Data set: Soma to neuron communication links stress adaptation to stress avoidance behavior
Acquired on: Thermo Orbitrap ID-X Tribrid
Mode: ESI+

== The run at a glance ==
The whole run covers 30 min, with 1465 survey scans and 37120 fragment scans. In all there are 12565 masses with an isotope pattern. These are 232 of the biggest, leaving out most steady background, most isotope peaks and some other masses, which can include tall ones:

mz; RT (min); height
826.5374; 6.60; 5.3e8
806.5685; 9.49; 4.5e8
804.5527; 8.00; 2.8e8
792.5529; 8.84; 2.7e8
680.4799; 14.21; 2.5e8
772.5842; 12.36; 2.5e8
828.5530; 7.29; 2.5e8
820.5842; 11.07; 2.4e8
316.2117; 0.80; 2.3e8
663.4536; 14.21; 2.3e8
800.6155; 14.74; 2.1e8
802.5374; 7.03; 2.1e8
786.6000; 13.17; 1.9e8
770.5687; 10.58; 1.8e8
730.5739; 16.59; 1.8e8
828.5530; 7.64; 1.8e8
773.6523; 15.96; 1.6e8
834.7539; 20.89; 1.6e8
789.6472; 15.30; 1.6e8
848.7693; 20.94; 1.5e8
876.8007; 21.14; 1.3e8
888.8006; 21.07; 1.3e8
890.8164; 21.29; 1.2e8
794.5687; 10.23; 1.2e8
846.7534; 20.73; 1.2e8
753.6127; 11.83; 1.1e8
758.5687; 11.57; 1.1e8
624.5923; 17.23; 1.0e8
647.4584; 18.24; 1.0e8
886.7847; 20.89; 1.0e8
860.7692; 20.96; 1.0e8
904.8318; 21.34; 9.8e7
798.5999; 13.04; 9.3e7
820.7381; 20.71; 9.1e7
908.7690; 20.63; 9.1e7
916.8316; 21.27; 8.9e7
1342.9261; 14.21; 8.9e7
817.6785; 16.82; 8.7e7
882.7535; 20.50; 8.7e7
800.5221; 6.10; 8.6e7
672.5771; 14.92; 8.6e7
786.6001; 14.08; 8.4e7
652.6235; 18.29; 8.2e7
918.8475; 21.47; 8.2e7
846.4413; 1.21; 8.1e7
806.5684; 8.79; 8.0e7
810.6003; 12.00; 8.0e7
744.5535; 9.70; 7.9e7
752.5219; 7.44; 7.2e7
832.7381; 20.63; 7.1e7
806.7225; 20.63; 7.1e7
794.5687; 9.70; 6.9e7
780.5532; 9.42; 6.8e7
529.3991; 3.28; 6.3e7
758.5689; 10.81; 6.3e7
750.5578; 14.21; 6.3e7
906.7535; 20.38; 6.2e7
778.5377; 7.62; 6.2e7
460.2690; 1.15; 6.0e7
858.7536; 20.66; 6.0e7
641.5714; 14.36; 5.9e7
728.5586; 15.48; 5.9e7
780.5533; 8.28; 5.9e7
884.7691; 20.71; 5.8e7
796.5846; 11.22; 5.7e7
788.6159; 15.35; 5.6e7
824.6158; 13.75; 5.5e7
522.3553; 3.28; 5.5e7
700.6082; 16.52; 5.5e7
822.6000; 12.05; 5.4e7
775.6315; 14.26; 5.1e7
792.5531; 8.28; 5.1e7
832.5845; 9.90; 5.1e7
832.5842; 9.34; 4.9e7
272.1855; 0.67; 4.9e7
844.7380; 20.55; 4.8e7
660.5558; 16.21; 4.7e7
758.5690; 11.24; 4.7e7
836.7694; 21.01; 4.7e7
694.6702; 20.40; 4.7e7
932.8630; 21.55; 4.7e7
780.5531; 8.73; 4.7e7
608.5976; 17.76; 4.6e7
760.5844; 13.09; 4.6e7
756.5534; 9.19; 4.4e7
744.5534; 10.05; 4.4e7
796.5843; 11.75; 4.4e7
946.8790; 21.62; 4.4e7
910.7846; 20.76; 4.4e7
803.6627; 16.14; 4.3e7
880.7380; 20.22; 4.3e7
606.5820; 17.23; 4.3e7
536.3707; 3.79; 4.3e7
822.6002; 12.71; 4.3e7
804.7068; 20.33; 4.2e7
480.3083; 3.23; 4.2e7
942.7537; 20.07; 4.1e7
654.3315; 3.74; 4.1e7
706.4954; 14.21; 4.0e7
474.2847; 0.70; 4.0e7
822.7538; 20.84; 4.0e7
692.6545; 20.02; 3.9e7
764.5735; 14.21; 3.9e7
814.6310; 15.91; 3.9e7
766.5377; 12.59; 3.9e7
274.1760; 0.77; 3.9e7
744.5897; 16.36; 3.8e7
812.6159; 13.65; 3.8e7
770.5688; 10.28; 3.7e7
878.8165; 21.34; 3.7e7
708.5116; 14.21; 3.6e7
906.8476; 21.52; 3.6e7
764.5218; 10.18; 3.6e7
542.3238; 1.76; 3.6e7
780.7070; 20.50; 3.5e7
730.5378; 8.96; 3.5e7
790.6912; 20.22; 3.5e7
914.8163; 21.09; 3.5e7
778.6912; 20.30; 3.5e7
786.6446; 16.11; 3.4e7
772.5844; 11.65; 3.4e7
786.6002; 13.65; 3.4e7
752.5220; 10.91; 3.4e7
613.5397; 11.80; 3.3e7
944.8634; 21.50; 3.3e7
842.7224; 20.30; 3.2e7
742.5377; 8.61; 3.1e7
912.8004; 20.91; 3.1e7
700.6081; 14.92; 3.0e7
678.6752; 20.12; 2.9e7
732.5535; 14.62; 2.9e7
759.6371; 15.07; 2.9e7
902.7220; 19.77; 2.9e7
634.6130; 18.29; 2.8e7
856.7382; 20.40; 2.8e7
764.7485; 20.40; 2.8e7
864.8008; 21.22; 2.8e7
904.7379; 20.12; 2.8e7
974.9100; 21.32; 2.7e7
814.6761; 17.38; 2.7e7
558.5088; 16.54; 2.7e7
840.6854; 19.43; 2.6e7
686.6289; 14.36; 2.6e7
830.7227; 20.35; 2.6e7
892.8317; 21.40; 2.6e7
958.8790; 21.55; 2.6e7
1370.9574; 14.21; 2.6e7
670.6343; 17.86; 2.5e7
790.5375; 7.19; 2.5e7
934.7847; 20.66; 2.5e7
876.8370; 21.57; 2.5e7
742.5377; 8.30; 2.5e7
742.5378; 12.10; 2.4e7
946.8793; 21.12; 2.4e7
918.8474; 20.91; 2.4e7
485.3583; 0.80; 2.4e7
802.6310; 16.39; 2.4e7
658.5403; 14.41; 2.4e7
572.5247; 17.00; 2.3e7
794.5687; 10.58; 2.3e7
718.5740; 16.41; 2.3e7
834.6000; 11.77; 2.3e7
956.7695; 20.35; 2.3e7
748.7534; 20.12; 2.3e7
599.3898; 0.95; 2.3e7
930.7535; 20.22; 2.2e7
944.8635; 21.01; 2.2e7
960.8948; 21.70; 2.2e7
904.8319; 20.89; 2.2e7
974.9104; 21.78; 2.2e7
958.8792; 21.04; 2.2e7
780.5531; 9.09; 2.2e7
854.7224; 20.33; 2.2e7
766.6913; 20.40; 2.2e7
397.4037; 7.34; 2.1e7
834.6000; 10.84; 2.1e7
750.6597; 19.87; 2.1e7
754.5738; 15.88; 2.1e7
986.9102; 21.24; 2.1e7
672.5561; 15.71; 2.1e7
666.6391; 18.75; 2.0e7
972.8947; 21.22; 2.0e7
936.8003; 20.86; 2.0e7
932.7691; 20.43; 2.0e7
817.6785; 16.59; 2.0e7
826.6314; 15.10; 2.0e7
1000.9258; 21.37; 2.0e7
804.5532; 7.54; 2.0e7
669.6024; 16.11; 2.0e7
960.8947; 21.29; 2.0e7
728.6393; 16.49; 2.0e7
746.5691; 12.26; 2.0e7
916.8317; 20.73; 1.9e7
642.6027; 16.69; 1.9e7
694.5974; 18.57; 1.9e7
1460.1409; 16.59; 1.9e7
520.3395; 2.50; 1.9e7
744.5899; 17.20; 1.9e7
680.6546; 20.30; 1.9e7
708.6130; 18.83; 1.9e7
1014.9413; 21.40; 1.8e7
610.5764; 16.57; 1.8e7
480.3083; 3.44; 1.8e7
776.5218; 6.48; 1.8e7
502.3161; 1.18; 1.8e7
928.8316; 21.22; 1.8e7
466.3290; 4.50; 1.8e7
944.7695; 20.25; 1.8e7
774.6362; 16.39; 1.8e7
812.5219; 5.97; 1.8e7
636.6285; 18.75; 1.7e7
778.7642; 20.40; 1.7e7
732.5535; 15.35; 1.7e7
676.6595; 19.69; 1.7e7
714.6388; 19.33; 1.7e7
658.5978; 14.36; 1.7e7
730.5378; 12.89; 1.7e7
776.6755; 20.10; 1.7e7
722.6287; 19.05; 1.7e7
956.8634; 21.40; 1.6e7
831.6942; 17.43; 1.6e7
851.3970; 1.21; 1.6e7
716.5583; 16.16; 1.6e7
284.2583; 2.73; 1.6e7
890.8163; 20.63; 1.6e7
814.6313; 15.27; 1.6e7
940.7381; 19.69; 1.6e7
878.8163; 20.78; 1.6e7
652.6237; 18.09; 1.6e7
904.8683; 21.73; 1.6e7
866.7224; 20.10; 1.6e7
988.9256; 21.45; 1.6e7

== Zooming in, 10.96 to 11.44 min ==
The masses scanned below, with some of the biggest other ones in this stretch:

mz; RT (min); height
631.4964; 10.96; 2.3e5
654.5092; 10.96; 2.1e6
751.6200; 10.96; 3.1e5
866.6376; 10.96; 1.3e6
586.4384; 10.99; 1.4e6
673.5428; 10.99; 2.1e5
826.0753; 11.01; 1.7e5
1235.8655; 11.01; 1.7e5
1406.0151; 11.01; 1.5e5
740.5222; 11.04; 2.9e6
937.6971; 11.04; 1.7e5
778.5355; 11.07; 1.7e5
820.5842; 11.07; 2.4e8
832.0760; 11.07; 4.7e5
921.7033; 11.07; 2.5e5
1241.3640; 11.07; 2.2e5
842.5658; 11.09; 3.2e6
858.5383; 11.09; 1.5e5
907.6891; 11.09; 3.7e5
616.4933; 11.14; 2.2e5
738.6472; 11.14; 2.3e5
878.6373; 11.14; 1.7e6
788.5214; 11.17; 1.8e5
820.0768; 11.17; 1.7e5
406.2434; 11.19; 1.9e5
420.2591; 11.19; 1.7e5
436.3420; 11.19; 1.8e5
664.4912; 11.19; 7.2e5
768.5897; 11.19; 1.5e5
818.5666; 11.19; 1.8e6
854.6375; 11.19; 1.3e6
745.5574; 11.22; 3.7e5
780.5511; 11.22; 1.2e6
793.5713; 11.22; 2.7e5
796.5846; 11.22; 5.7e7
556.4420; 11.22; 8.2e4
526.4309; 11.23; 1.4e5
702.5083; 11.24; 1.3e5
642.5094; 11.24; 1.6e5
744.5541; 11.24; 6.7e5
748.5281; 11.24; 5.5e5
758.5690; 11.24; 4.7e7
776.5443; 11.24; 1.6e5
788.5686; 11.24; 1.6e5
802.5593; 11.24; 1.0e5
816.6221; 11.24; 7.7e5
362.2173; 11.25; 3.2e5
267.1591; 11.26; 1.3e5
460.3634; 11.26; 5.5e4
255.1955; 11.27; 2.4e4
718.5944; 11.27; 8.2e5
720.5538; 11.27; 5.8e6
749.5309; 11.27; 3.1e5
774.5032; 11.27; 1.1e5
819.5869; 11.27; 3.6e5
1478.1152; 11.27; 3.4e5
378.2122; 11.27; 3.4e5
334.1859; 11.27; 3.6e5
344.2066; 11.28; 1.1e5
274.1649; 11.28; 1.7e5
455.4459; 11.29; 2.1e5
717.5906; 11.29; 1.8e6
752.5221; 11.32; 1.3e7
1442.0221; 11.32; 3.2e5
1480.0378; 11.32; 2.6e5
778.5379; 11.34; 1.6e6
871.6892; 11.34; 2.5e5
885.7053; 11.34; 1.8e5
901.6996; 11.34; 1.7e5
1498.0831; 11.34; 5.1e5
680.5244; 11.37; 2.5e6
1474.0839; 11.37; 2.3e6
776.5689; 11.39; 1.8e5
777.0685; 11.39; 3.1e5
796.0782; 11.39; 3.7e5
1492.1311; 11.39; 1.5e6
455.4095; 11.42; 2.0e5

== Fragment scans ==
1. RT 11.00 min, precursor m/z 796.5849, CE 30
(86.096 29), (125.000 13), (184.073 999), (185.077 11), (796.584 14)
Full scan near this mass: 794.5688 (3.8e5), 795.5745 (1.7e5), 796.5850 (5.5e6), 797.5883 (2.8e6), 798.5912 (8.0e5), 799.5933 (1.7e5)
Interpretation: Ion C45H83NO8P+, likely [M+H]+ of C45H82NO8P; structure open. Estimated probability 0.98. Class: Glycerophospholipids.
Peak formulas, by exact mass: 184.073 C5H15NO4P+; 796.584 precursor

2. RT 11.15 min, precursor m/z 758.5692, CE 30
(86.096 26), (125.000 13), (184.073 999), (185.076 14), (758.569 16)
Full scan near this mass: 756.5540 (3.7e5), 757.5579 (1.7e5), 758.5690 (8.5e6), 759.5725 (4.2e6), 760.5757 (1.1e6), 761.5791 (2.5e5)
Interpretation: Lipid PC 34:2 (C42H80NO8P, [M+H]+); chains and positions are not fixed. Estimated probability 0.99.
Peak formulas, by exact mass: 184.073 C5H15NO4P+; 758.569 precursor

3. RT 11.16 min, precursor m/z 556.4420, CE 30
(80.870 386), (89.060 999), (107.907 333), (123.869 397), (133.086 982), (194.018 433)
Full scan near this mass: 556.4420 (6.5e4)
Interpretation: Ion C28H62NO9+, likely [M+NH4]+ of C28H58O9; structure open. Estimated probability 0.77. Class: Organooxygen compounds.
Peak formulas, by exact mass: 89.060 C4H9O2+; 133.086 C6H13O3+
Candidates for C28H58O9 [M+NH4]+, with the chance of each: Octaethylene glycol monododecyl ether, CCCCCCCCCCCCOCCOCCOCCOCCOCCOCCOCCOCCO: 49%; CCCCCCOCCOCCOCCOCCOCCOCCOCCOCCOCCCCCC: 7%; CCCCCCCOCCOCCOCCOCCOCCOCCOCCOCCOCCCCC: 6%; other: 38%

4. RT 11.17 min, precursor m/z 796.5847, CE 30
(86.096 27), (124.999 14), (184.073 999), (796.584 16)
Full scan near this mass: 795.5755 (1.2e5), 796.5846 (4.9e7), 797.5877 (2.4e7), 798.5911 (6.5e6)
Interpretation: Ion C45H83NO8P+, likely [M+H]+ of C45H82NO8P; structure open. Estimated probability 0.92. Class: Glycerophospholipids.
Peak formulas, by exact mass: 184.073 C5H15NO4P+; 796.584 precursor

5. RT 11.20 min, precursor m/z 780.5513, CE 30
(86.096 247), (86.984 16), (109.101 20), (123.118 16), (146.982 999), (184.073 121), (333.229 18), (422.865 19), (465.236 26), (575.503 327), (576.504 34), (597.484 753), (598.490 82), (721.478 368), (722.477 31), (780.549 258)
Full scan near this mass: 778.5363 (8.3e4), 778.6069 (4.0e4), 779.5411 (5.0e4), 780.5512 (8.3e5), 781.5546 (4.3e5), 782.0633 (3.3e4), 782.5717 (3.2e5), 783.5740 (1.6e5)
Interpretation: Ion C42H80NNaO8P+, likely [M+Na]+ of C42H80NO8P; structure open. Estimated probability 0.98. Class: Glycerophospholipids.
Peak formulas, by exact mass: 86.096 C5H12N+; 146.982 C2H5NaO4P+; 575.503 C37H67O4+; 721.478 C39H71NaO8P+; 780.549 precursor

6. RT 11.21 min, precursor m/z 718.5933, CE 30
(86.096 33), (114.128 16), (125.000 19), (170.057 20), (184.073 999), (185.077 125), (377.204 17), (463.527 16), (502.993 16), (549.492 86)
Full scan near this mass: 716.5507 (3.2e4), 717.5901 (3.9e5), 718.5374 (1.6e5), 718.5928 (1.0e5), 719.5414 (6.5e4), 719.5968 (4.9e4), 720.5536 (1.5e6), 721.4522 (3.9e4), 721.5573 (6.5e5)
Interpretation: Probably SM 35:1;O2, C40H81N2O6P, as [M+H]+. The selected precursor is its M+1 isotope peak. Estimated probability 0.78. The spectrum may be mixed.

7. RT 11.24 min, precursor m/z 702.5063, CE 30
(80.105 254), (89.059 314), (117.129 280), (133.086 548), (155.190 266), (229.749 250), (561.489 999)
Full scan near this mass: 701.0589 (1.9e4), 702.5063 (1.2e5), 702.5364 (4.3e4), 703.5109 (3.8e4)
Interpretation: Ion formula C43H69NNaO5+; adduct and structure open. Another ion of the same compound would help confirm this. Estimated probability 0.98.
Peak formulas, by exact mass: 561.489 C39H63NO+•

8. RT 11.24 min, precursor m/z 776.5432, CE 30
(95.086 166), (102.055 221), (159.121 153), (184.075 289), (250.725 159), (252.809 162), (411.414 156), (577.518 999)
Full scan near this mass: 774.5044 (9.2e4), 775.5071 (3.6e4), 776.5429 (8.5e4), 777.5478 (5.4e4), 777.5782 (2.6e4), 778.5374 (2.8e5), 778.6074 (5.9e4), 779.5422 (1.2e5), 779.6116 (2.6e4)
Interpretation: Ion C41H79NO10P+, likely [M+H]+ of C41H78NO10P; structure open. Estimated probability 0.92. Class: Glycerophospholipids.
Peak formulas, by exact mass: 95.086 C7H11+; 102.055 C4H8NO2+; 184.075 C12H10NO+; 577.518 C37H69O4+

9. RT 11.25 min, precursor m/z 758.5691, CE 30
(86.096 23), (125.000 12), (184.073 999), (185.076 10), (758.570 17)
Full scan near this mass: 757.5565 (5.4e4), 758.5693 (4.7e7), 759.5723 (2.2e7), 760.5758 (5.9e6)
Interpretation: Lipid PC 34:2 (C42H80NO8P, [M+H]+); chains and positions are not fixed. Estimated probability 0.99.
Peak formulas, by exact mass: 184.073 C5H15NO4P+; 758.570 precursor

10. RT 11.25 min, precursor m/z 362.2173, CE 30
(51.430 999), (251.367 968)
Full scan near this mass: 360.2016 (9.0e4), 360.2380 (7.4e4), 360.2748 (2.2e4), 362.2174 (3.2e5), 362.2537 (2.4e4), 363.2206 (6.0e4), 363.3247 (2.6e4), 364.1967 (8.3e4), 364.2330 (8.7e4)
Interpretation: Ion formula probably C17H32NO7+. A better scan would help confirm this. Some main peaks are unassigned, so the spectrum may be mixed.

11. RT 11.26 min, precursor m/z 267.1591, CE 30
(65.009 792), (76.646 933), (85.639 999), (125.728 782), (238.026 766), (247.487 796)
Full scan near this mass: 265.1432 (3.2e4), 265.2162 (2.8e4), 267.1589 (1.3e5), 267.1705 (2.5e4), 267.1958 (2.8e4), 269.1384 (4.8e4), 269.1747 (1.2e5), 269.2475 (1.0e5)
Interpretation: Ion formula probably C15H23O4+. A better scan would help confirm this. Some main peaks are unassigned, so the spectrum may be mixed.

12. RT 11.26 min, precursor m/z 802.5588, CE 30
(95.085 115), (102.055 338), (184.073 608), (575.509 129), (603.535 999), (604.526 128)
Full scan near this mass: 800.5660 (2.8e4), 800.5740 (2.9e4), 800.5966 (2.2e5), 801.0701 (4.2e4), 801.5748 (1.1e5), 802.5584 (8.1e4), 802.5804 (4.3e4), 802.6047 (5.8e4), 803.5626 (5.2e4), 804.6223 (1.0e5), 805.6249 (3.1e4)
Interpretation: Ion C43H81NO10P+, likely [M+H]+ of C43H80NO10P; structure open. Estimated probability 0.99. Class: Glycerophospholipids.
Peak formulas, by exact mass: 95.085 C7H11+; 102.055 C4H8NO2+; 184.073 C5H15NO4P+; 603.535 C39H71O4+
Candidates for C43H80NO10P [M+H]+, with the chance of each: CCCCCCCCC=CCCCCCCCC(=O)OCC(COP(=O)(O)OC(C)C(N)C(=O)O)OC(=O)CCCCCCCC=CCCCCCCCC: 10%; CCCCCCCCC=CCCCCCCCC(=O)OCC(COP(=O)(O)OCC(N)C(=O)OC)OC(=O)CCCCCCCC=CCCCCCCCC: 9%; CCCCCCCCC=CCCCCCCCC(=O)OCC(COP(=O)(O)OCCNCC(=O)O)OC(=O)CCCCCCCC=CCCCCCCCC (in silico): 8%; CCCCCCCCC=CCCCCCCCC(=O)OCC(COP(=O)(O)OCC(NC)C(=O)O)OC(=O)CCCCCCCC=CCCCCCCCC: 5%; other: 68%

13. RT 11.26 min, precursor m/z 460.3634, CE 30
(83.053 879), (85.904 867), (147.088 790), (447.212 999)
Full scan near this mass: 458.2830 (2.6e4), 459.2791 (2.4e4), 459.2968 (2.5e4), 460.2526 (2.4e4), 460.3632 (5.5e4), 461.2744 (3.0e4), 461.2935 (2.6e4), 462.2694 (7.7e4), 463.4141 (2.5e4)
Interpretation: Ion formula probably C25H50NO6+. A better scan would help confirm this. Some main peaks are unassigned, so the spectrum may be mixed.

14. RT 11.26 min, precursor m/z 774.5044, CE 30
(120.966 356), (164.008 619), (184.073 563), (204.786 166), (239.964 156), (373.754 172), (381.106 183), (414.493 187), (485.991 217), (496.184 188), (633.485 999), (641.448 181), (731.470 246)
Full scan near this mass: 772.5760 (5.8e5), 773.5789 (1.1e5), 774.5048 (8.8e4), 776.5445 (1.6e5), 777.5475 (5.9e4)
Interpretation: Ion formula C42H74NNaO8P+; adduct and structure open. Estimated probability 0.98. Class: Glycerophospholipids. Another ion of the same compound would help confirm this.
Peak formulas, by exact mass: 164.008 C2H8NNaO4P+; 381.106 C16H23NaO7P+

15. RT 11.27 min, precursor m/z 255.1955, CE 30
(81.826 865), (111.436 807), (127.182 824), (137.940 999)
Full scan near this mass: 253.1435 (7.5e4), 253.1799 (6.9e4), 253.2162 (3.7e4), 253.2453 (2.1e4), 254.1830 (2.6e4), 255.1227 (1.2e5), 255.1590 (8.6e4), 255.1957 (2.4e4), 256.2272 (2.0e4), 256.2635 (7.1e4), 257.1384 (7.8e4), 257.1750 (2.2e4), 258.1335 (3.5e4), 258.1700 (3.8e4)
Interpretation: Ion formula probably C15H27O3+. A better scan would help confirm this. Some main peaks are unassigned, so the spectrum may be mixed. The spectrum may be mixed.

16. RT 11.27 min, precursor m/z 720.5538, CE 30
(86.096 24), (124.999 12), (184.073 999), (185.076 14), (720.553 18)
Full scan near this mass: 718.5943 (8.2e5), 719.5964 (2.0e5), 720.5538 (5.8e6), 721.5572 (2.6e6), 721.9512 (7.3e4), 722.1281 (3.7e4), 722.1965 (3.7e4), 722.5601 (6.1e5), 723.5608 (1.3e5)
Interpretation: Lipid PC 31:0 (C39H78NO8P, [M+H]+); chains and positions are not fixed. Estimated probability 0.99.
Peak formulas, by exact mass: 184.073 C5H15NO4P+; 720.553 precursor

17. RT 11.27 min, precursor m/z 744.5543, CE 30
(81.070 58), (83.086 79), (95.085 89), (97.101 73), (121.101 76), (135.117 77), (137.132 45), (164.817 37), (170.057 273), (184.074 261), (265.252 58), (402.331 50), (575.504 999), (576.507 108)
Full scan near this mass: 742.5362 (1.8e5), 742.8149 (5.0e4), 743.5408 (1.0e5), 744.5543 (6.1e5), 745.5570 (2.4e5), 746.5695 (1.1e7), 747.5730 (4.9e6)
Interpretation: Ion C41H79NO8P+, likely [M+H]+ of C41H78NO8P; structure open. Estimated probability 0.98. Class: Glycerophospholipids.
Peak formulas, by exact mass: 81.070 C6H9+; 83.086 C6H11+; 95.085 C7H11+; 97.101 C7H13+; 121.101 C9H13+; 135.117 C10H15+; 137.132 C10H17+; 170.057 C4H13NO4P+; 184.074 C5H15NO4P+; 265.252 C18H33O+; 575.504 C37H67O4+
Candidates for C41H78NO8P [M+H]+, with the chance of each: CCCCCC=CCC=CCCCCCCCC(=O)OC(COC(=O)CCCCCCCCCCCCCCC)COP(=O)(O)OCCN(C)C: 19%; CCCCCC=CCC=CCCCCCCCC(=O)OCC(COP(=O)(O)OCCN(C)C)OC(=O)CCCCCCCCCCCCCCC: 18%; CCCCC=CCCCCCCCC(=O)OCC(COP(=O)(O)OCCN(C)C)OC(=O)CCCCCCCCCC=CCCCCCCCC: 5%; other: 58%

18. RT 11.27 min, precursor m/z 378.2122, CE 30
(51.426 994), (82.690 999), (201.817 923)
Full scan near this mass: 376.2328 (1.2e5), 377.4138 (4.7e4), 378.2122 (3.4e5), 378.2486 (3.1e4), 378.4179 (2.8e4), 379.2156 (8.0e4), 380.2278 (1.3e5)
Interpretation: Ion formula probably C17H32NO8+. A better scan would help confirm this. Some main peaks are unassigned, so the spectrum may be mixed.

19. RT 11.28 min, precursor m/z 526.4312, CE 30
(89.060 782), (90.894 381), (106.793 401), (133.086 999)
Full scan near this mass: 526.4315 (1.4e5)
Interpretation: Tentatively CCCCCCCCCCCCCOCCOCCOCCOCCOCCOCCOCCO or a related isomer (C27H56O8, [M+NH4]+). Estimated probability 0.51.
Candidates for C27H56O8 [M+NH4]+, with the chance of each: CCCCCCCCCCCCCOCCOCCOCCOCCOCCOCCOCCO: 13%; CCCCCCCOCCOCCOCCOCCOCCOCCOCCOCCCCCC: 3%; other: 84%

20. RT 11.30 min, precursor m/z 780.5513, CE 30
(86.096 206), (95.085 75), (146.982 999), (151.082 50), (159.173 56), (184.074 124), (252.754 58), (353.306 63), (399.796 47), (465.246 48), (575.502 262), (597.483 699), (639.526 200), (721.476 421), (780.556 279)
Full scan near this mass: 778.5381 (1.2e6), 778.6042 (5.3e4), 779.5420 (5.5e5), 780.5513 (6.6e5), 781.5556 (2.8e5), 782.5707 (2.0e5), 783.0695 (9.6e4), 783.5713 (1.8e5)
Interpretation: Ion formula C42H80NNaO8P+; adduct and structure open. Estimated probability 0.99. Class: Glycerophospholipids.
Peak formulas, by exact mass: 86.096 C5H12N+; 95.085 C7H11+; 146.982 C2H5NaO4P+; 575.502 C37H67O4+; 721.476 C39H71NaO8P+; 780.556 precursor

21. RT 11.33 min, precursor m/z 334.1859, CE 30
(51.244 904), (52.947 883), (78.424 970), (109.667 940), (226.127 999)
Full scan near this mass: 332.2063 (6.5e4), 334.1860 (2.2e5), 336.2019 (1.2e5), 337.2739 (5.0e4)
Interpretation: Ion formula probably C15H28NO7+. A better scan would help confirm this. Some main peaks are unassigned, so the spectrum may be mixed.

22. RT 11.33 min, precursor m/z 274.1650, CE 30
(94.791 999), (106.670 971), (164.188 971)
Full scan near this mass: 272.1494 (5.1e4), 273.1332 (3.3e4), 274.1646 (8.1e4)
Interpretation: Ion formula probably C13H24NO5+. A better scan would help confirm this. Some main peaks are unassigned, so the spectrum may be mixed.

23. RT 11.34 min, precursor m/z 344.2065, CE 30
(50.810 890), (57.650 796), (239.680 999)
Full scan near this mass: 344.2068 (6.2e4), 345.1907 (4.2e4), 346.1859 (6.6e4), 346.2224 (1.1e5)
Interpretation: Ion formula probably C17H30NO6+. A better scan would help confirm this. Some main peaks are unassigned, so the spectrum may be mixed.

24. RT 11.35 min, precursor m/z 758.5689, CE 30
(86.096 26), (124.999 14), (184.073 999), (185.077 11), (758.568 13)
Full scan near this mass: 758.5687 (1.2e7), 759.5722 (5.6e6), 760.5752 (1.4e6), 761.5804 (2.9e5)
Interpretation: Lipid PC 34:2 (C42H80NO8P, [M+H]+); chains and positions are not fixed. Estimated probability 0.99.
Peak formulas, by exact mass: 184.073 C5H15NO4P+; 758.568 precursor

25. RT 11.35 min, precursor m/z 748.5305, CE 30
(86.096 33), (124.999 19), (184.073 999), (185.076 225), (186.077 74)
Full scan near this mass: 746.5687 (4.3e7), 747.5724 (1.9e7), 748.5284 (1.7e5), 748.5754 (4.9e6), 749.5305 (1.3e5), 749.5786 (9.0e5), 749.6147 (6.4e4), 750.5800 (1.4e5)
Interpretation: Ion formula C43H75NO7P+; adduct and structure open. Estimated probability 0.96. Class: Glycerophospholipids.
Peak formulas, by exact mass: 184.073 C5H15NO4P+

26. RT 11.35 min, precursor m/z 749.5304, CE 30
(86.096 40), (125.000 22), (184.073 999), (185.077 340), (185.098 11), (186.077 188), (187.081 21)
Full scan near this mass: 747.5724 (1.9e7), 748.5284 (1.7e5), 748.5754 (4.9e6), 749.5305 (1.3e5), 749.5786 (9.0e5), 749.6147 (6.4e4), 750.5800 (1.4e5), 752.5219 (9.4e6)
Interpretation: Ion formula C43H75NO7P+; adduct and structure open. Estimated probability 0.95. Class: Glycerophospholipids. The selected precursor is its M+1 isotope peak. The spectrum may be mixed.

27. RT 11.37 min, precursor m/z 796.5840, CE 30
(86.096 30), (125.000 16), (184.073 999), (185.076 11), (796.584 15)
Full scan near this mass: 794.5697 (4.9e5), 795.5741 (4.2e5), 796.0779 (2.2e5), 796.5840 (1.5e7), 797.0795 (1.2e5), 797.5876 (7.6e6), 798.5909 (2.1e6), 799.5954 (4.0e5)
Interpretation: Ion formula probably C45H83NO8P+.
Peak formulas, by exact mass: 184.073 C5H15NO4P+; 796.584 precursor

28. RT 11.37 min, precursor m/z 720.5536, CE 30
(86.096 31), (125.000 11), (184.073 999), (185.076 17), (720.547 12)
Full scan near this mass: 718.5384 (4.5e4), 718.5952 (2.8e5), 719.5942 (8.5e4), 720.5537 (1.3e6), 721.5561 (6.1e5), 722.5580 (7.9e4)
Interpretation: Lipid PC 31:0 (C39H78NO8P, [M+H]+); chains and positions are not fixed. Estimated probability 0.99.
Peak formulas, by exact mass: 184.073 C5H15NO4P+; 720.547 precursor

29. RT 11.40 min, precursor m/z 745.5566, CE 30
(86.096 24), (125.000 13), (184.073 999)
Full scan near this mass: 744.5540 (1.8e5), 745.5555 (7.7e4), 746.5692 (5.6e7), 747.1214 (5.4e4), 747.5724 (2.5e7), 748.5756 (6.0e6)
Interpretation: Tentatively CCCCCCC=CCCCCCCCC(=O)OCC(COP(=O)(O)OCCN(C)C)OC(=O)CCCCCCCCC=CCCCCCCC or a related isomer (C41H78NO8P, [M+H]+). Estimated probability 0.51. Class: Glycerophospholipids. The selected precursor is its M+1 isotope peak.

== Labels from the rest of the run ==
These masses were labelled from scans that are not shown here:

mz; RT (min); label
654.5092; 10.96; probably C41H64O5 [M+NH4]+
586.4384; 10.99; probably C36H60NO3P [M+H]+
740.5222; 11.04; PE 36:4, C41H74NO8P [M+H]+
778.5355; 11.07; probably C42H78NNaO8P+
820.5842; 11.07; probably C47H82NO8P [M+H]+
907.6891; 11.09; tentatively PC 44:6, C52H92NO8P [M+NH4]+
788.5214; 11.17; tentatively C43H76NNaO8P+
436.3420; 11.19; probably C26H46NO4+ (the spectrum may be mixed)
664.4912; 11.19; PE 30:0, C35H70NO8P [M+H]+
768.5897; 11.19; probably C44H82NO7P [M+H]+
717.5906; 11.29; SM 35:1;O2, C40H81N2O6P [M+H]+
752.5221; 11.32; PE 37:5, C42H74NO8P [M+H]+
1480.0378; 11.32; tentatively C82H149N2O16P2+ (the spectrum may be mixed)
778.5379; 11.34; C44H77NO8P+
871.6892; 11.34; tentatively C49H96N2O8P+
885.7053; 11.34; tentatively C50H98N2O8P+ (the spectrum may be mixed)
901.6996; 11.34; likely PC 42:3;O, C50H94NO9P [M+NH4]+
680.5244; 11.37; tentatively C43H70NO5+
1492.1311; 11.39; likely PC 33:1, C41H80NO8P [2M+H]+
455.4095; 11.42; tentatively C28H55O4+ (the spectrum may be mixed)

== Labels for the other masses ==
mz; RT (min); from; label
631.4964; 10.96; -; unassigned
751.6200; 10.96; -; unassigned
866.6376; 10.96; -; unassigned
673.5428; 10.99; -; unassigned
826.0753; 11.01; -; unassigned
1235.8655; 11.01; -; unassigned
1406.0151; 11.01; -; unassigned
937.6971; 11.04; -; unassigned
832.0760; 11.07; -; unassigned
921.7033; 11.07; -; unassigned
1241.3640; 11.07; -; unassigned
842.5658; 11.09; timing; probably [M+Na]+ of the molecule that gives 820.5842 (C47H82NO8P)
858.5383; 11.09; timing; probably [M+K]+ of the molecule that gives 820.5842 (C47H82NO8P)
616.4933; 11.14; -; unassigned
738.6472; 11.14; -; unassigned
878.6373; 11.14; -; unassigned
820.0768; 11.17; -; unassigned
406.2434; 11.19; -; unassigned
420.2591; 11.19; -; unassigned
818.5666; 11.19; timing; probably [M+Na]+ of the molecule that gives 796.5846 (C45H82NO8P)
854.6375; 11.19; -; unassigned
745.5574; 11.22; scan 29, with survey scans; probably an isotope peak of 744.5541
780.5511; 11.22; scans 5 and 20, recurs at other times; probably C42H80NO8P [M+Na]+ (perhaps background, or a peak's tail)
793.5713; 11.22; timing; probably [M+NH4]+ of the molecule that gives 776.5443 (C41H78NO10P)
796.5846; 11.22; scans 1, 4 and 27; probably C45H82NO8P [M+H]+
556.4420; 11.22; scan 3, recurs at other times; probably C28H58O9 [M+NH4]+ (perhaps background, or a peak's tail)
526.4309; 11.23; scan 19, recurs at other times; tentatively CCCCCCCCCCCCCOCCOCCOCCOCCOCCOCCOCCO or an isomer, C27H56O8 [M+NH4]+, usually a lab contaminant (perhaps background, or a peak's tail)
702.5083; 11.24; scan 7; probably C43H69NNaO5+
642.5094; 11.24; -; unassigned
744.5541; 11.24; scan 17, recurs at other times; probably C41H78NO8P [M+H]+ (perhaps background, or a peak's tail)
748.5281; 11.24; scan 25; C43H75NO7P+
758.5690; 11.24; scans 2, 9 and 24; PC 34:2, C42H80NO8P [M+H]+
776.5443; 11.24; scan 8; probably C41H78NO10P [M+H]+
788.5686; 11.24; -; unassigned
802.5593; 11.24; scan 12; probably C43H80NO10P [M+H]+
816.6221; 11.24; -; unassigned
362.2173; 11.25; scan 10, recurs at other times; tentatively C17H32NO7+ (the spectrum may be mixed) (perhaps background, or a peak's tail)
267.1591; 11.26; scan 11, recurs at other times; tentatively C15H23O4+ (the spectrum may be mixed) (perhaps background, or a peak's tail)
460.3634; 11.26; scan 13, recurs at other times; tentatively C25H50NO6+ (the spectrum may be mixed) (perhaps background, or a peak's tail)
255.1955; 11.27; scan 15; tentatively C15H27O3+ (the spectrum may be mixed)
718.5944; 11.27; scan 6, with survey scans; probably an isotope peak of 717.5906
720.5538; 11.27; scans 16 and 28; PC 31:0, C39H78NO8P [M+H]+
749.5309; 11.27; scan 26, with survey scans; probably an isotope peak of 748.5281
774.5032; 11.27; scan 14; probably C42H74NNaO8P+
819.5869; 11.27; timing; probably [M+NH4]+ of the molecule that gives 802.5593 (C43H80NO10P)
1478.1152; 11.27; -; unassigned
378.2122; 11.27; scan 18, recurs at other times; tentatively C17H32NO8+ (the spectrum may be mixed) (perhaps background, or a peak's tail)
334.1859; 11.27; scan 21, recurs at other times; tentatively C15H28NO7+ (the spectrum may be mixed) (perhaps background, or a peak's tail)
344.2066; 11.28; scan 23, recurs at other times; tentatively C17H30NO6+ (the spectrum may be mixed) (perhaps background, or a peak's tail)
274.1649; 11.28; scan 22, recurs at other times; tentatively C13H24NO5+ (the spectrum may be mixed) (perhaps background, or a peak's tail)
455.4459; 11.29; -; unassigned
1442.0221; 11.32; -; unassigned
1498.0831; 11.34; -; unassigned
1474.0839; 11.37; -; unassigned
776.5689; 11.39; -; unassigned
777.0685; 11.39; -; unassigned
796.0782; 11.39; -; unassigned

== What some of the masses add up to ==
- At 11.07 min, 3 masses probably come from one molecule, C47H82NO8P: 820.5842 [M+H]+, 842.5658 [M+Na]+ and 858.5383 [M+K]+.
- At 11.22 min, 2 masses probably come from one molecule, C45H82NO8P: 796.5846 [M+H]+ and 818.5666 [M+Na]+.
- At 11.24 min, 2 masses probably come from one molecule, C41H78NO10P: 776.5443 [M+H]+ and 793.5713 [M+NH4]+.
- At 11.24 min, 2 masses probably come from one molecule, C43H80NO10P: 802.5593 [M+H]+ and 819.5869 [M+NH4]+.